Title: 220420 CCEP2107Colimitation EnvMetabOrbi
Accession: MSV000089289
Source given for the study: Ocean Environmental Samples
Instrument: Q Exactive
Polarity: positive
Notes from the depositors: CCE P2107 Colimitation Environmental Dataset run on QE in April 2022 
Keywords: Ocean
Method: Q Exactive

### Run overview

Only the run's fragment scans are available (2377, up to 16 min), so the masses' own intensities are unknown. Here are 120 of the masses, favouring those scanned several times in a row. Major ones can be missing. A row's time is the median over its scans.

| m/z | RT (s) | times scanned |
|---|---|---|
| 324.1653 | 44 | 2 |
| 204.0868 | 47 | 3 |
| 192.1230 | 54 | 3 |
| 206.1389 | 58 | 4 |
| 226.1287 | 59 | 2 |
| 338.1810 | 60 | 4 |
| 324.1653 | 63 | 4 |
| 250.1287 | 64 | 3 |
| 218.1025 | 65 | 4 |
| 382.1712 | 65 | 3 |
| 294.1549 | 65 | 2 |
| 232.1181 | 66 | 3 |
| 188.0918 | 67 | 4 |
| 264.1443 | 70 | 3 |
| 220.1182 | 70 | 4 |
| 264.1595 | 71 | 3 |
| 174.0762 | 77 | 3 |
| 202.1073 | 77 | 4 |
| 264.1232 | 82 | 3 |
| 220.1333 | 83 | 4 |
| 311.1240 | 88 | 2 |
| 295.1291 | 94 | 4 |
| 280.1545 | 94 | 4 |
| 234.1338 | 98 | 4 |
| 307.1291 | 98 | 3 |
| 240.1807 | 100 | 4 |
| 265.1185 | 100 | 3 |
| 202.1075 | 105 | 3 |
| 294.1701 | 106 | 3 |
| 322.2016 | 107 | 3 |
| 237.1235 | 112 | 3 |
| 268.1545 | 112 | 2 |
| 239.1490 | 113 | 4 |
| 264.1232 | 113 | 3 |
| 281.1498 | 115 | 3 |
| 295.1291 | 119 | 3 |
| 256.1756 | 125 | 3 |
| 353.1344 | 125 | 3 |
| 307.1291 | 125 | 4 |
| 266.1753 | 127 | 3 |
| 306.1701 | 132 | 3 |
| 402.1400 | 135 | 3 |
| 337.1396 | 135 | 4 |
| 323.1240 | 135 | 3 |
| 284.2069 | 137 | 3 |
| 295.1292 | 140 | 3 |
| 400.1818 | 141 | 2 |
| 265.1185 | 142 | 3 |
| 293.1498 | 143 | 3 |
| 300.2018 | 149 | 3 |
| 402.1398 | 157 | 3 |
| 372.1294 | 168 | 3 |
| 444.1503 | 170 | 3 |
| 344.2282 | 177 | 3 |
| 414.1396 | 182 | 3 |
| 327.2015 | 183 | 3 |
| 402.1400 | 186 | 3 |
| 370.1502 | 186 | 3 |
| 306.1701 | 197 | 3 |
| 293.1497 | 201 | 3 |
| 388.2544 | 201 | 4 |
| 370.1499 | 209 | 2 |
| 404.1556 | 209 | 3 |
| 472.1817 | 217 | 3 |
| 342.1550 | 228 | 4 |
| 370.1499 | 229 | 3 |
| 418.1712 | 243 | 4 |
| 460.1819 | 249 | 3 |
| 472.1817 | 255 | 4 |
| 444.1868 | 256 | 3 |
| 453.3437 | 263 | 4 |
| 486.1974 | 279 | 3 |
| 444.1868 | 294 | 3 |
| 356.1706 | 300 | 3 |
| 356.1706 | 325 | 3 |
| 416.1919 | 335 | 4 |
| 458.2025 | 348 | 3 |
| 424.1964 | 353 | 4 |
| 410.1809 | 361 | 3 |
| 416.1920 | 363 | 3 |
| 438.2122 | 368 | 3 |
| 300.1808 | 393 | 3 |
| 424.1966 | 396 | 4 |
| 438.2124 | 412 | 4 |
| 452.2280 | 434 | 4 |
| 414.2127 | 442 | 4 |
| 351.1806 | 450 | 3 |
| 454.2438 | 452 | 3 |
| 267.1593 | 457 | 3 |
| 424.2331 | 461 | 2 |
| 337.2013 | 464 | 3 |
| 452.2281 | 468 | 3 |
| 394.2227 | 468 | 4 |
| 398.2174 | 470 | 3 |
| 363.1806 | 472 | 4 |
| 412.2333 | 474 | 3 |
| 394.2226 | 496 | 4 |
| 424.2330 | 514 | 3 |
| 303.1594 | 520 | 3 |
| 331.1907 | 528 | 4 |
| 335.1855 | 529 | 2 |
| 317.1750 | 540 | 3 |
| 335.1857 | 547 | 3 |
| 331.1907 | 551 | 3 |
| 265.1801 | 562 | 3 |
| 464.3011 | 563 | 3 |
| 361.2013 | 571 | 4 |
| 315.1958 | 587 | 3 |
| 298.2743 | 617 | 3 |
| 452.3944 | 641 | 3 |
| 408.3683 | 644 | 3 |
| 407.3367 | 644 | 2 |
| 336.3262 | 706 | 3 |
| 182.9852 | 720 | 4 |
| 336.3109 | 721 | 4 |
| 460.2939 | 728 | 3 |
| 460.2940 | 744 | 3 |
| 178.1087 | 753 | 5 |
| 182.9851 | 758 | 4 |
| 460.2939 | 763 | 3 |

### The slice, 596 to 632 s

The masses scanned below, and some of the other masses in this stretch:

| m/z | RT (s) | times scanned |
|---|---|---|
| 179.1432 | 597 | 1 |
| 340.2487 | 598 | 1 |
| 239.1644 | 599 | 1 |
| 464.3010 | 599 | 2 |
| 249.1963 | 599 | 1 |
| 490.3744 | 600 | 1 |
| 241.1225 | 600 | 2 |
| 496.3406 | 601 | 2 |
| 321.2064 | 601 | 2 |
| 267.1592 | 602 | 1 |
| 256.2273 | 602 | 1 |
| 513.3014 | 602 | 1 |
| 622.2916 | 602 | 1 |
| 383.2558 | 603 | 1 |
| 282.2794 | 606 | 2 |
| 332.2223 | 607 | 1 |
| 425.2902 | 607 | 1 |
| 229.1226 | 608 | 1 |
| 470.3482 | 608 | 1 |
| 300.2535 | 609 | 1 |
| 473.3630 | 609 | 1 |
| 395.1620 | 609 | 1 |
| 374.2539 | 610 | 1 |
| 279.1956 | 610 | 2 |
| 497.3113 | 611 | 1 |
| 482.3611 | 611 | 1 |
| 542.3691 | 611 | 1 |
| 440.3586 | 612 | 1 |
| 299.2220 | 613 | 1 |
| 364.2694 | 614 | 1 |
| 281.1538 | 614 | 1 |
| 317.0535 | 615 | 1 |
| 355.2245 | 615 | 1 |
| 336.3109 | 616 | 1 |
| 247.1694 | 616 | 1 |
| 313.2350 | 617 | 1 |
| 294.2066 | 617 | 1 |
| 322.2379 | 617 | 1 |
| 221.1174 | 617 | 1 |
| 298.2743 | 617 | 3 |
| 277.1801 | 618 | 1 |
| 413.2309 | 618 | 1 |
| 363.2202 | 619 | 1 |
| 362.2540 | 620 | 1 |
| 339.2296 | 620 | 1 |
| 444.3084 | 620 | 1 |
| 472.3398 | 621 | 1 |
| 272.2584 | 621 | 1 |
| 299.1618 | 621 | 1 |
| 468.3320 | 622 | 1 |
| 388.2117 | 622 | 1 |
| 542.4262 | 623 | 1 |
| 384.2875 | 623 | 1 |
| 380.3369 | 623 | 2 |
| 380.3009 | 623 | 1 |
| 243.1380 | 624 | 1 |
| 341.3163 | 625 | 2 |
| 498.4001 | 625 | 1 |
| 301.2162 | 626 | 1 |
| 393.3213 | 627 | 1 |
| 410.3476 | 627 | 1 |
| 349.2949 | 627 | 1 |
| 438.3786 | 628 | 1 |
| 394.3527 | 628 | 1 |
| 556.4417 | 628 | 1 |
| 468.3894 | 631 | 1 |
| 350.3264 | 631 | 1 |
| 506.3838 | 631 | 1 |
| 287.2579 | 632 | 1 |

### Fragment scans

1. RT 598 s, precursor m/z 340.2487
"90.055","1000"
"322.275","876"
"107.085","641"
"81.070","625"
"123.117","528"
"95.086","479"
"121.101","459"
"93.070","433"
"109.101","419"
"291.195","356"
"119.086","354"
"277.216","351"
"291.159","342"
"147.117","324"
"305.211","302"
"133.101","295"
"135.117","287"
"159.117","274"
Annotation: Best ion formula, uncertain: C19H34NO4+. Confidence 0.81.
Peak formulas, by exact mass: 305.211 = C19H29O3+; 291.195 = C18H27O3+; 277.216 = C18H29O2+; 159.117 = C12H15+; 147.117 = C11H15+; 135.117 = C10H15+; 133.101 = C10H13+; 123.117 = C9H15+; 121.101 = C9H13+; 119.086 = C9H11+; 109.101 = C8H13+; 107.085 = C8H11+; 95.086 = C7H11+; 93.070 = C7H9+; 90.055 = C3H8NO2+; 81.070 = C6H9+

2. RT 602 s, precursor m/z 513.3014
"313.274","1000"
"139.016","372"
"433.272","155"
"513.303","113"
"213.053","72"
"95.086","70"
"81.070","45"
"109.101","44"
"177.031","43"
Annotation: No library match. Candidate ion formulas, none certain: C29H46NaO4S+, score 0.10. By mass alone: 95.086 C7H11+.

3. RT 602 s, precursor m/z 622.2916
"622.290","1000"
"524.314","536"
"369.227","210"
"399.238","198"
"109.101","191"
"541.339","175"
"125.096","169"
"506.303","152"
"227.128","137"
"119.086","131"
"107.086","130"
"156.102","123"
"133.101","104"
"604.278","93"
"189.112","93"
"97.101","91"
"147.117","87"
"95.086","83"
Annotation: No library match. Formula: undetermined. Neutral losses: H3PO4 to 524.314. By mass alone: 156.102 C8H14NO2+, 147.117 C11H15+, 133.101 C10H13+, 125.096 C8H13O+, 119.086 C9H11+, 109.101 C8H13+, 107.086 C8H11+, 97.101 C7H13+, 95.086 C7H11+.

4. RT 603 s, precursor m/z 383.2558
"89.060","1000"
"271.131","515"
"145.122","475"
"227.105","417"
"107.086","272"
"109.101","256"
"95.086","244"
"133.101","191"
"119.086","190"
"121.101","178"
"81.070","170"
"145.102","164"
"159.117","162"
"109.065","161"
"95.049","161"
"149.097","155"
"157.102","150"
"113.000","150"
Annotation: Best ion formula, uncertain: C23H36NaO3+. Confidence 0.85.
Peak formulas, by exact mass: 271.131 = C15H20NaO3+; 227.105 = C13H16NaO2+; 159.117 = C12H15+; 157.102 = C12H13+; 149.097 = C10H13O+; 145.122 = C8H17O2+; 145.102 = C11H13+; 133.101 = C10H13+; 121.101 = C9H13+; 119.086 = C9H11+; 109.101 = C8H13+; 109.065 = C7H9O+; 107.086 = C8H11+; 95.086 = C7H11+; 95.049 = C6H7O+; 81.070 = C6H9+
Possible structures for C23H36O3 [M+Na]+ (probability): Drostanolone propionate, CCC(=O)OC1CCC2C3CCC4CC(=O)C(C)CC4(C)C3CCC12C 31%; dihydroxy-24,25,26,27-tetranorcalciol, C=C1C(=CC=C2CCCC3(C)C2CCC3C(C)CCO)CC(O)CC1O 7%; something else 62%

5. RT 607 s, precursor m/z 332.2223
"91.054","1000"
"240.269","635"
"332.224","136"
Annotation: Best ion formula, uncertain: C20H30NO3+. Confidence 0.57.
Peak formulas, by exact mass: 332.224 = precursor; 91.054 = C7H7+

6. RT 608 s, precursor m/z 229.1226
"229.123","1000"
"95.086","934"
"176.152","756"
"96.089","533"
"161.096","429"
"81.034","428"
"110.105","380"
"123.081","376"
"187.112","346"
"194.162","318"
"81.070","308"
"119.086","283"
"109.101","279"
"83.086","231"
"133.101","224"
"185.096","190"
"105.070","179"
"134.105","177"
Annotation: Best ion formula, uncertain: C15H17O2+. Possibly formed in the source. Confidence 0.89.
Peak formulas, by exact mass: 229.123 = precursor; 187.112 = C13H15O+; 185.096 = C13H13O+; 161.096 = C11H13O+; 133.101 = C10H13+; 123.081 = C8H11O+; 119.086 = C9H11+; 109.101 = C8H13+; 105.070 = C8H9+; 95.086 = C7H11+; 83.086 = C6H11+; 81.070 = C6H9+; 81.034 = C5H5O+

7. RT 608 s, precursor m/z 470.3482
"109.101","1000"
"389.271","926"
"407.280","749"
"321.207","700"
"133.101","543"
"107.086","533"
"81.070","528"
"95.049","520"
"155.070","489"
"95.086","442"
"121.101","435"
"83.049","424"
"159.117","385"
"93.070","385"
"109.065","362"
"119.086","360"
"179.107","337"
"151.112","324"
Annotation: Best ion formula, uncertain: C26H48NO6+. Confidence 0.75.
Peak formulas, by exact mass: 407.280 = C24H39O5+; 179.107 = C11H15O2+; 159.117 = C12H15+; 155.070 = C8H11O3+; 151.112 = C10H15O+; 133.101 = C10H13+; 121.101 = C9H13+; 119.086 = C9H11+; 109.101 = C8H13+; 109.065 = C7H9O+; 107.086 = C8H11+; 95.086 = C7H11+; 95.049 = C6H7O+; 93.070 = C7H9+; 83.049 = C5H7O+; 81.070 = C6H9+

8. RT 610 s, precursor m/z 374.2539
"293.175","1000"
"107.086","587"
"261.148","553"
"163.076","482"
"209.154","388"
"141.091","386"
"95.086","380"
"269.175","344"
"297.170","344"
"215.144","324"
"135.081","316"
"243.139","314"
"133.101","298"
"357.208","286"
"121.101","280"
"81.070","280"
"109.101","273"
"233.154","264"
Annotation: Best ion formula, uncertain: C19H36NO6+. Confidence 0.53.
Peak formulas, by exact mass: 297.170 = C16H25O5+; 293.175 = C17H25O4+; 269.175 = C15H25O4+; 261.148 = C16H21O3+; 243.139 = C16H19O2+; 209.154 = C13H21O2+; 163.076 = C10H11O2+; 141.091 = C8H13O2+; 135.081 = C9H11O+; 133.101 = C10H13+; 121.101 = C9H13+; 109.101 = C8H13+; 107.086 = C8H11+; 95.086 = C7H11+; 81.070 = C6H9+

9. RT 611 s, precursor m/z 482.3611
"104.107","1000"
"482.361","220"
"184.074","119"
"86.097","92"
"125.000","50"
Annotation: Probably LPC O-16:0, C24H52NO6P, as [M+H]+. Confidence 0.83.
Peak formulas, by exact mass: 482.361 = precursor; 184.074 = C5H15NO4P+; 125.000 = C2H6O4P+; 104.107 = C5H14NO+; 86.097 = C5H12N+

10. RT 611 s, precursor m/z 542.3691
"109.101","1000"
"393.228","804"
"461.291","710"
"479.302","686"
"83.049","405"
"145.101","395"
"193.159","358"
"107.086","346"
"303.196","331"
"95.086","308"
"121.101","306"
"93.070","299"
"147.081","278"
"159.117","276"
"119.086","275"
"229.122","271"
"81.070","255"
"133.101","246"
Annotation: Likely formula C29H48O8 ([M+NH4]+, ion C29H52NO8+). Confidence 0.87.
Peak formulas, by exact mass: 479.302 = C27H43O7+; 461.291 = C27H41O6+; 229.122 = C15H17O2+; 193.159 = C13H21O+; 159.117 = C12H15+; 147.081 = C10H11O+; 145.101 = C11H13+; 133.101 = C10H13+; 121.101 = C9H13+; 119.086 = C9H11+; 109.101 = C8H13+; 107.086 = C8H11+; 95.086 = C7H11+; 93.070 = C7H9+; 83.049 = C5H7O+; 81.070 = C6H9+

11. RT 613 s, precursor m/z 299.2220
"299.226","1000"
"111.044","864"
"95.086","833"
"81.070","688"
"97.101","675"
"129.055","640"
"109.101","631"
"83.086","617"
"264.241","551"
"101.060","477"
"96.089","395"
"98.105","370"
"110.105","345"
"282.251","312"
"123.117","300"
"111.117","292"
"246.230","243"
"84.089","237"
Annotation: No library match. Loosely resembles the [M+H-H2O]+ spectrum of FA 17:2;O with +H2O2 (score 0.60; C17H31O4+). Candidate ion formulas, none certain: C17H31O4+, score 0.27. By mass alone: 129.055 C6H9O3+, 123.117 C9H15+, 111.117 C8H15+, 111.044 C6H7O2+, 109.101 C8H13+, 101.060 C5H9O2+, 97.101 C7H13+, 95.086 C7H11+, 83.086 C6H11+, 81.070 C6H9+.

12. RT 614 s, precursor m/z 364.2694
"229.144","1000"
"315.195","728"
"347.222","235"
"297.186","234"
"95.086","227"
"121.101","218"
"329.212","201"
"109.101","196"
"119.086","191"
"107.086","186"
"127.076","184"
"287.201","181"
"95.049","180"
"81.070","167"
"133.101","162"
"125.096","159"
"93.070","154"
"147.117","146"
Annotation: Likely formula C18H34O6 ([M+NH4]+, ion C18H38NO6+). Confidence 0.92.
Peak formulas, by exact mass: 147.117 = C11H15+; 133.101 = C10H13+; 127.076 = C7H11O2+; 125.096 = C8H13O+; 121.101 = C9H13+; 119.086 = C9H11+; 109.101 = C8H13+; 107.086 = C8H11+; 95.086 = C7H11+; 95.049 = C6H7O+; 93.070 = C7H9+; 81.070 = C6H9+

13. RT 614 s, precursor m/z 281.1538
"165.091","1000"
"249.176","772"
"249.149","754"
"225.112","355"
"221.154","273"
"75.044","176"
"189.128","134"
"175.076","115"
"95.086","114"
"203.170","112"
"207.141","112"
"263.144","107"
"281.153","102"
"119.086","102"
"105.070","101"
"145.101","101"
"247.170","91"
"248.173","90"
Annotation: Likely formula C19H20O2 ([M+H]+, ion C19H21O2+).

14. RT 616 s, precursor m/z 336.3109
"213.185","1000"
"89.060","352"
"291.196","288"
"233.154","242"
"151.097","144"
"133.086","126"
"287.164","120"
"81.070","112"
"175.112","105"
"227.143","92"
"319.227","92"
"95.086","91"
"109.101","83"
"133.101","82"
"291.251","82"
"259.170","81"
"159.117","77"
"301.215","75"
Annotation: Best ion formula, uncertain: C18H42NO4+. Some main peaks are unassigned, so the spectrum may be mixed.

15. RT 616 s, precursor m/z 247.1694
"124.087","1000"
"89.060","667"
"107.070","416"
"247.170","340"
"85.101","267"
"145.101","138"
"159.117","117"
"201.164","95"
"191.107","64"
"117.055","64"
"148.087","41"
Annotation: Composition C16H23O2+; not identified further.

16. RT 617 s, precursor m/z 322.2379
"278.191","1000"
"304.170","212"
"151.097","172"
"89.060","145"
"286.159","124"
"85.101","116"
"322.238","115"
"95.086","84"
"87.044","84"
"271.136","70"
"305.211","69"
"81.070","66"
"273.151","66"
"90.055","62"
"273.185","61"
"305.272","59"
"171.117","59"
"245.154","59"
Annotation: Likely formula C19H28O3 ([M+NH4]+, ion C19H32NO3+). Some main peaks are unassigned, so the spectrum may be mixed.

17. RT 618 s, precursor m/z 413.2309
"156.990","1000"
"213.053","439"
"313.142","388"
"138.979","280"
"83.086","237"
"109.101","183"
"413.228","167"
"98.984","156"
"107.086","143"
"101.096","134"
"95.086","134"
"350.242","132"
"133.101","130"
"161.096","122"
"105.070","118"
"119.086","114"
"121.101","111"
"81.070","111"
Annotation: Best ion formula, uncertain: C18H38O8P+. Confidence 0.53.
Peak formulas, by exact mass: 413.228 = precursor; 313.142 = C12H26O7P+; 213.053 = C6H14O6P+; 161.096 = C11H13O+; 156.990 = C2H6O6P+; 138.979 = C2H4O5P+; 133.101 = C10H13+; 121.101 = C9H13+; 119.086 = C9H11+; 109.101 = C8H13+; 107.086 = C8H11+; 105.070 = C8H9+; 101.096 = C6H13O+; 98.984 = H4O4P+; 95.086 = C7H11+; 83.086 = C6H11+; 81.070 = C6H9+

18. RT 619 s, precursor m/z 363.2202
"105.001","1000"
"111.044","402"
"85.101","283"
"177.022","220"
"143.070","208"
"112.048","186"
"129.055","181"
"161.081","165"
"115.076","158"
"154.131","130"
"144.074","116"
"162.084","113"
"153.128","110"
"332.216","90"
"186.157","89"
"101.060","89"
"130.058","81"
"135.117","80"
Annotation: Likely formula C18H34O5S ([M+H]+, ion C18H35O5S+). Confidence 0.83.
Peak formulas, by exact mass: 177.022 = C6H9O4S+; 161.081 = C7H13O4+; 153.128 = C10H17O+; 143.070 = C7H11O3+; 135.117 = C10H15+; 129.055 = C6H9O3+; 115.076 = C6H11O2+; 111.044 = C6H7O2+; 105.001 = C3H5O2S+; 101.060 = C5H9O2+; 85.101 = C6H13+

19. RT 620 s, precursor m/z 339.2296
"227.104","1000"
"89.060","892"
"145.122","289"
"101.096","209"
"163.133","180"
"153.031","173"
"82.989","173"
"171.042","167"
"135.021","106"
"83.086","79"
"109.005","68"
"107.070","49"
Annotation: Best ion formula, uncertain: C16H36O5P+. Confidence 0.88. Likely class: Organooxygen compounds.
Peak formulas, by exact mass: 227.104 = C8H20O5P+; 171.042 = C4H12O5P+; 153.031 = C4H10O4P+; 145.122 = C8H17O2+; 135.021 = C4H8O3P+; 109.005 = C2H6O3P+; 101.096 = C6H13O+; 89.060 = C4H9O2+; 83.086 = C6H11+; 82.989 = H4O3P+

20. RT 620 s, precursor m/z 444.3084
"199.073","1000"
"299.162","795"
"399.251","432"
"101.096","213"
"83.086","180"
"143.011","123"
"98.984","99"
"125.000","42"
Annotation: Likely formula C20H43O7P ([M+NH4]+, ion C20H47NO7P+). Confidence 0.85.
Peak formulas, by exact mass: 399.251 = C18H40O7P+; 299.162 = C12H28O6P+; 199.073 = C6H16O5P+; 143.011 = C2H8O5P+; 125.000 = C2H6O4P+; 101.096 = C6H13O+; 98.984 = H4O4P+; 83.086 = C6H11+
Possible structures for C20H43O7P [M+NH4]+ (probability): CCCCCCOCCOP(=O)(OCCOCCCC)OCCOCCCC (in silico) 10%; something else 90%

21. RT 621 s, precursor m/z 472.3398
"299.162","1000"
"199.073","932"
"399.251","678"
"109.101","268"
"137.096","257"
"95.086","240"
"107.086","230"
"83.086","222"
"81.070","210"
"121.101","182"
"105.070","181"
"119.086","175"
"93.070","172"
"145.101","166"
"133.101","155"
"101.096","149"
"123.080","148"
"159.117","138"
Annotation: Best ion formula, uncertain: C27H47NNaO4+. This ion alone may not settle the call. Confidence 0.89.
Peak formulas, by exact mass: 399.251 = C23H36NaO4+; 299.162 = C17H24NaO3+; 199.073 = C11H12NaO2+; 159.117 = C12H15+; 145.101 = C11H13+; 137.096 = C9H13O+; 133.101 = C10H13+; 123.080 = C8H11O+; 121.101 = C9H13+; 119.086 = C9H11+; 109.101 = C8H13+; 107.086 = C8H11+; 105.070 = C8H9+; 101.096 = C6H13O+; 95.086 = C7H11+; 93.070 = C7H9+; 83.086 = C6H11+; 81.070 = C6H9+

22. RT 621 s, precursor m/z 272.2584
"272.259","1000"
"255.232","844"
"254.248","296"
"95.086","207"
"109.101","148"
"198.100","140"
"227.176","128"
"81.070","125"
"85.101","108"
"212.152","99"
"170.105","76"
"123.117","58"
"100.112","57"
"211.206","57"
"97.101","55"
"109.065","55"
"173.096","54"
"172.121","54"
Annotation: A weak lead: NAE 14:0, C16H33NO2, [M+H]+. Confidence 0.75.
Peak formulas, by exact mass: 272.259 = precursor; 255.232 = C16H31O2+; 254.248 = C16H32NO+; 211.206 = C14H27O+; 123.117 = C9H15+; 109.101 = C8H13+; 109.065 = C7H9O+; 100.112 = C6H14N+; 97.101 = C7H13+; 95.086 = C7H11+; 85.101 = C6H13+; 81.070 = C6H9+

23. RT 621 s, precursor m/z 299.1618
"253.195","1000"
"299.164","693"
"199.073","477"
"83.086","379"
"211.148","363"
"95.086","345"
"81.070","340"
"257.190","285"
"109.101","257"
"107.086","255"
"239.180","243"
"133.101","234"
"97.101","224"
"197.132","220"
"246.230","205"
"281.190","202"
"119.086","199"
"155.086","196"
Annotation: Composition C17H24NaO3+; not identified further. This ion alone may not settle the call. Confidence 0.93.
Peak formulas, by exact mass: 299.164 = precursor; 211.148 = C16H19+; 199.073 = C11H12NaO2+; 197.132 = C15H17+; 155.086 = C12H11+; 133.101 = C10H13+; 119.086 = C9H11+; 109.101 = C8H13+; 107.086 = C8H11+; 97.101 = C7H13+; 95.086 = C7H11+; 83.086 = C6H11+; 81.070 = C6H9+

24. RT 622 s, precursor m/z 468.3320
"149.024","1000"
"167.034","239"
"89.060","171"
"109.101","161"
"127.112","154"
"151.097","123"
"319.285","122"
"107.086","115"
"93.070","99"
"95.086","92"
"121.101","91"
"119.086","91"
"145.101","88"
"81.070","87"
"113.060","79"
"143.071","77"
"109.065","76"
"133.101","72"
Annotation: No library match. Formula: undetermined. By mass alone: 151.097 C6H15O4+, 145.101 C11H13+, 143.071 C7H11O3+, 133.101 C10H13+, 127.112 C8H15O+, 121.101 C9H13+, 119.086 C9H11+, 113.060 C6H9O2+, 109.101 C8H13+, 109.065 C7H9O+, 107.086 C8H11+, 95.086 C7H11+, 93.070 C7H9+, 89.060 C4H9O2+, 81.070 C6H9+.

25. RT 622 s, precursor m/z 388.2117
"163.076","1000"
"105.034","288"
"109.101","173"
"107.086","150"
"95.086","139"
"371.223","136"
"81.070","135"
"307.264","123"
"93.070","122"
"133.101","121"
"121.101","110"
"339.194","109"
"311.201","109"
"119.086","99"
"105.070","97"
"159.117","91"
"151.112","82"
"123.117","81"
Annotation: Best ion formula, uncertain: C22H30NO5+. Confidence 0.57.
Peak formulas, by exact mass: 311.201 = C21H27O2+; 163.076 = C10H11O2+; 159.117 = C12H15+; 151.112 = C10H15O+; 133.101 = C10H13+; 123.117 = C9H15+; 121.101 = C9H13+; 119.086 = C9H11+; 109.101 = C8H13+; 107.086 = C8H11+; 105.070 = C8H9+; 105.034 = C7H5O+; 95.086 = C7H11+; 93.070 = C7H9+; 81.070 = C6H9+

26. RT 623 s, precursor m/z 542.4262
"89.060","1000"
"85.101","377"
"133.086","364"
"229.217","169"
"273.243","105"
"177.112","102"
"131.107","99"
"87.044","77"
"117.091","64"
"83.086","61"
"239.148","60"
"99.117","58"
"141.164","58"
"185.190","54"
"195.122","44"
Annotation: [M+NH4]+ of C27H56O9; a weak lead is CCCCCCCCCCCOCCOCCOCCOCCOCCOCCOCCOCCO or something close to it. Confidence 0.50.
Peak formulas, by exact mass: 273.243 = C16H33O3+; 239.148 = C10H23O6+; 229.217 = C14H29O2+; 195.122 = C8H19O5+; 185.190 = C12H25O+; 177.112 = C8H17O4+; 141.164 = C10H21+; 133.086 = C6H13O3+; 131.107 = C7H15O2+; 117.091 = C6H13O2+; 99.117 = C7H15+; 89.060 = C4H9O2+; 87.044 = C4H7O2+; 85.101 = C6H13+; 83.086 = C6H11+

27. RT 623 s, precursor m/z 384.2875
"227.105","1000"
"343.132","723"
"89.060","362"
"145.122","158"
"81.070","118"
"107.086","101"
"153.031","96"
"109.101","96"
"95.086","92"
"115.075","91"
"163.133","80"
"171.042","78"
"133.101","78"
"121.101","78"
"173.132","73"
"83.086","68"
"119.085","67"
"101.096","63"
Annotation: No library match. Formula: undetermined. By mass alone: 173.132 C13H17+, 163.133 C8H19O3+, 145.122 C8H17O2+, 133.101 C10H13+, 121.101 C9H13+, 119.085 C9H11+, 115.075 C6H11O2+, 109.101 C8H13+, 107.086 C8H11+, 101.096 C6H13O+, 95.086 C7H11+, 89.060 C4H9O2+, 83.086 C6H11+, 81.070 C6H9+.

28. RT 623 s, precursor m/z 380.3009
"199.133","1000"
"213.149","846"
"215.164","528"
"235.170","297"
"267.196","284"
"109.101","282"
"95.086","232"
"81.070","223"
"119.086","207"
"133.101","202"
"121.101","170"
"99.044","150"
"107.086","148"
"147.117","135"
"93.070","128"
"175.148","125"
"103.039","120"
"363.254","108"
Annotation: Likely formula C19H38O6 ([M+NH4]+, ion C19H42NO6+). Confidence 0.72.
Peak formulas, by exact mass: 267.196 = C16H27O3+; 199.133 = C11H19O3+; 175.148 = C13H19+; 147.117 = C11H15+; 133.101 = C10H13+; 121.101 = C9H13+; 119.086 = C9H11+; 109.101 = C8H13+; 107.086 = C8H11+; 103.039 = C4H7O3+; 99.044 = C5H7O2+; 95.086 = C7H11+; 93.070 = C7H9+; 81.070 = C6H9+

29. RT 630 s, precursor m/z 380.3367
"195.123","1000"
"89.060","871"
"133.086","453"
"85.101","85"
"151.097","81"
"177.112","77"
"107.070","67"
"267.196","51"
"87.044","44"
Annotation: [M+NH4]+ of C20H42O5; a weak lead is 3,6,9,12-Tetraoxatetracosan-1-ol, CCCCCCCCCCCCOCCOCCOCCOCCO or something close to it. Confidence 0.68. Likely class: Organooxygen compounds.
Peak formulas, by exact mass: 195.123 = C8H19O5+; 151.097 = C6H15O4+; 107.070 = C4H11O3+; 87.044 = C4H7O2+; 85.101 = C6H13+

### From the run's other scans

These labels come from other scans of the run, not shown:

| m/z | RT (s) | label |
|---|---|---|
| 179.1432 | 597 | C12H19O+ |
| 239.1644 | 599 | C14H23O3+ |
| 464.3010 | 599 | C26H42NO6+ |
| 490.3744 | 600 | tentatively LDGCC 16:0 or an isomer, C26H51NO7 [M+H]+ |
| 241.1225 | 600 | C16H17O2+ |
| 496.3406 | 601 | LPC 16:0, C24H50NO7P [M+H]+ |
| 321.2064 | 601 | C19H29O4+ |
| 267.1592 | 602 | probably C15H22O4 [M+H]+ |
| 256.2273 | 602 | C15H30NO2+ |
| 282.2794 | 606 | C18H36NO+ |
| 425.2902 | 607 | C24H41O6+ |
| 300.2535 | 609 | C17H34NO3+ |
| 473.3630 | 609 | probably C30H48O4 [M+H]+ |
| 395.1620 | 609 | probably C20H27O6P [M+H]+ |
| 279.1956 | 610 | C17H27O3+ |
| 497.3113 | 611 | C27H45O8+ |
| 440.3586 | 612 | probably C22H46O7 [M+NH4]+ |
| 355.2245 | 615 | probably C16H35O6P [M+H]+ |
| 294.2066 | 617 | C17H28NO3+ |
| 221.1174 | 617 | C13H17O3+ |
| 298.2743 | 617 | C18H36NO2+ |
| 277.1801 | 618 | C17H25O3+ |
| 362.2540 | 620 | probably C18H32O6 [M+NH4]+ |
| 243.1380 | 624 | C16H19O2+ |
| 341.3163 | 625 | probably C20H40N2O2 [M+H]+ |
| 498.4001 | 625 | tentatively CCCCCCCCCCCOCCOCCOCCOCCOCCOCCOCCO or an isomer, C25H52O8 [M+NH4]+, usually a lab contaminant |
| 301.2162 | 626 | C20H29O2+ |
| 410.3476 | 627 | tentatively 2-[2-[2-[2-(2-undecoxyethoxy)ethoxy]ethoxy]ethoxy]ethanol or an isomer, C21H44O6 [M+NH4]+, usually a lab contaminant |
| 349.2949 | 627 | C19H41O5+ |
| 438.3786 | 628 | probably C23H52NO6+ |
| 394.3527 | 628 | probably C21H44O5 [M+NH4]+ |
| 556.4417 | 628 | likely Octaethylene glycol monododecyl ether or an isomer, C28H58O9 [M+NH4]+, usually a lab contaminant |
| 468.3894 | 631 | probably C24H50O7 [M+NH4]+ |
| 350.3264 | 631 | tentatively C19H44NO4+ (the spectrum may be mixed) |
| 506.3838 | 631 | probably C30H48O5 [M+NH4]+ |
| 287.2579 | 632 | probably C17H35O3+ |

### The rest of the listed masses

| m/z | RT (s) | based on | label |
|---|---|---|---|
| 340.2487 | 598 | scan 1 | tentatively C19H34NO4+ |
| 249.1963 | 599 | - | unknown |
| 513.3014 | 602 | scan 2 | unknown |
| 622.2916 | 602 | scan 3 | unknown |
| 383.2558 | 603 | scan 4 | tentatively C23H36NaO3+ |
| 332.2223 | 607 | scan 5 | tentatively C20H30NO3+ |
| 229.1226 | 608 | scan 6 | tentatively C15H17O2+ |
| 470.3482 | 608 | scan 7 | tentatively C26H48NO6+ |
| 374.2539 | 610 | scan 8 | tentatively C19H36NO6+ |
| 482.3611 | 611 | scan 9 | likely LPC O-16:0, C24H52NO6P [M+H]+ |
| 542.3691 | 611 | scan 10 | probably C29H48O8 [M+NH4]+ |
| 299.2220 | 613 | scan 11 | unknown |
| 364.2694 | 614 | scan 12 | probably C18H34O6 [M+NH4]+ |
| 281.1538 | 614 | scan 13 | probably C19H20O2 [M+H]+ |
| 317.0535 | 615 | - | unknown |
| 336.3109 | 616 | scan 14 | tentatively C18H42NO4+ (the spectrum may be mixed) |
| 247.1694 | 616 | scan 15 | probably C16H23O2+ |
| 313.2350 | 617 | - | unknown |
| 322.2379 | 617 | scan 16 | probably C19H28O3 [M+NH4]+ (the spectrum may be mixed) |
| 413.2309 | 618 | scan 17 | tentatively C18H38O8P+ |
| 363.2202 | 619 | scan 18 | probably C18H34O5S [M+H]+ |
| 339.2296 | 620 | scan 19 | tentatively C16H36O5P+ |
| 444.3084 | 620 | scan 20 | probably C20H43O7P [M+NH4]+ |
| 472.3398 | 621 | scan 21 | tentatively C27H47NNaO4+ |
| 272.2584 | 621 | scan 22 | tentatively NAE 14:0, C16H33NO2 [M+H]+ |
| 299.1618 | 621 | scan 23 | probably C17H24NaO3+ |
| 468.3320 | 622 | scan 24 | unknown |
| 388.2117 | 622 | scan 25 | tentatively C22H30NO5+ |
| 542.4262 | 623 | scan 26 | tentatively CCCCCCCCCCCOCCOCCOCCOCCOCCOCCOCCOCCO or an isomer, C27H56O9 [M+NH4]+, usually a lab contaminant |
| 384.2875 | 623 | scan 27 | unknown |
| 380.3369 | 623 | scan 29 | tentatively 3,6,9,12-Tetraoxatetracosan-1-ol or an isomer, C20H42O5 [M+NH4]+, usually a lab contaminant |
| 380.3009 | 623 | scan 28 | probably C19H38O6 [M+NH4]+ |
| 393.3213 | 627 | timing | probably [M+H]+ of the molecule that gives 410.3476 (C21H44O6), usually a lab contaminant |

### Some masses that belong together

- At 627 s, 2 masses probably come from one molecule, tentatively 2-[2-[2-[2-(2-undecoxyethoxy)ethoxy]ethoxy]ethoxy]ethanol or an isomer (C21H44O6), usually a lab contaminant: 410.3476 [M+NH4]+ and 393.3213 [M+H]+.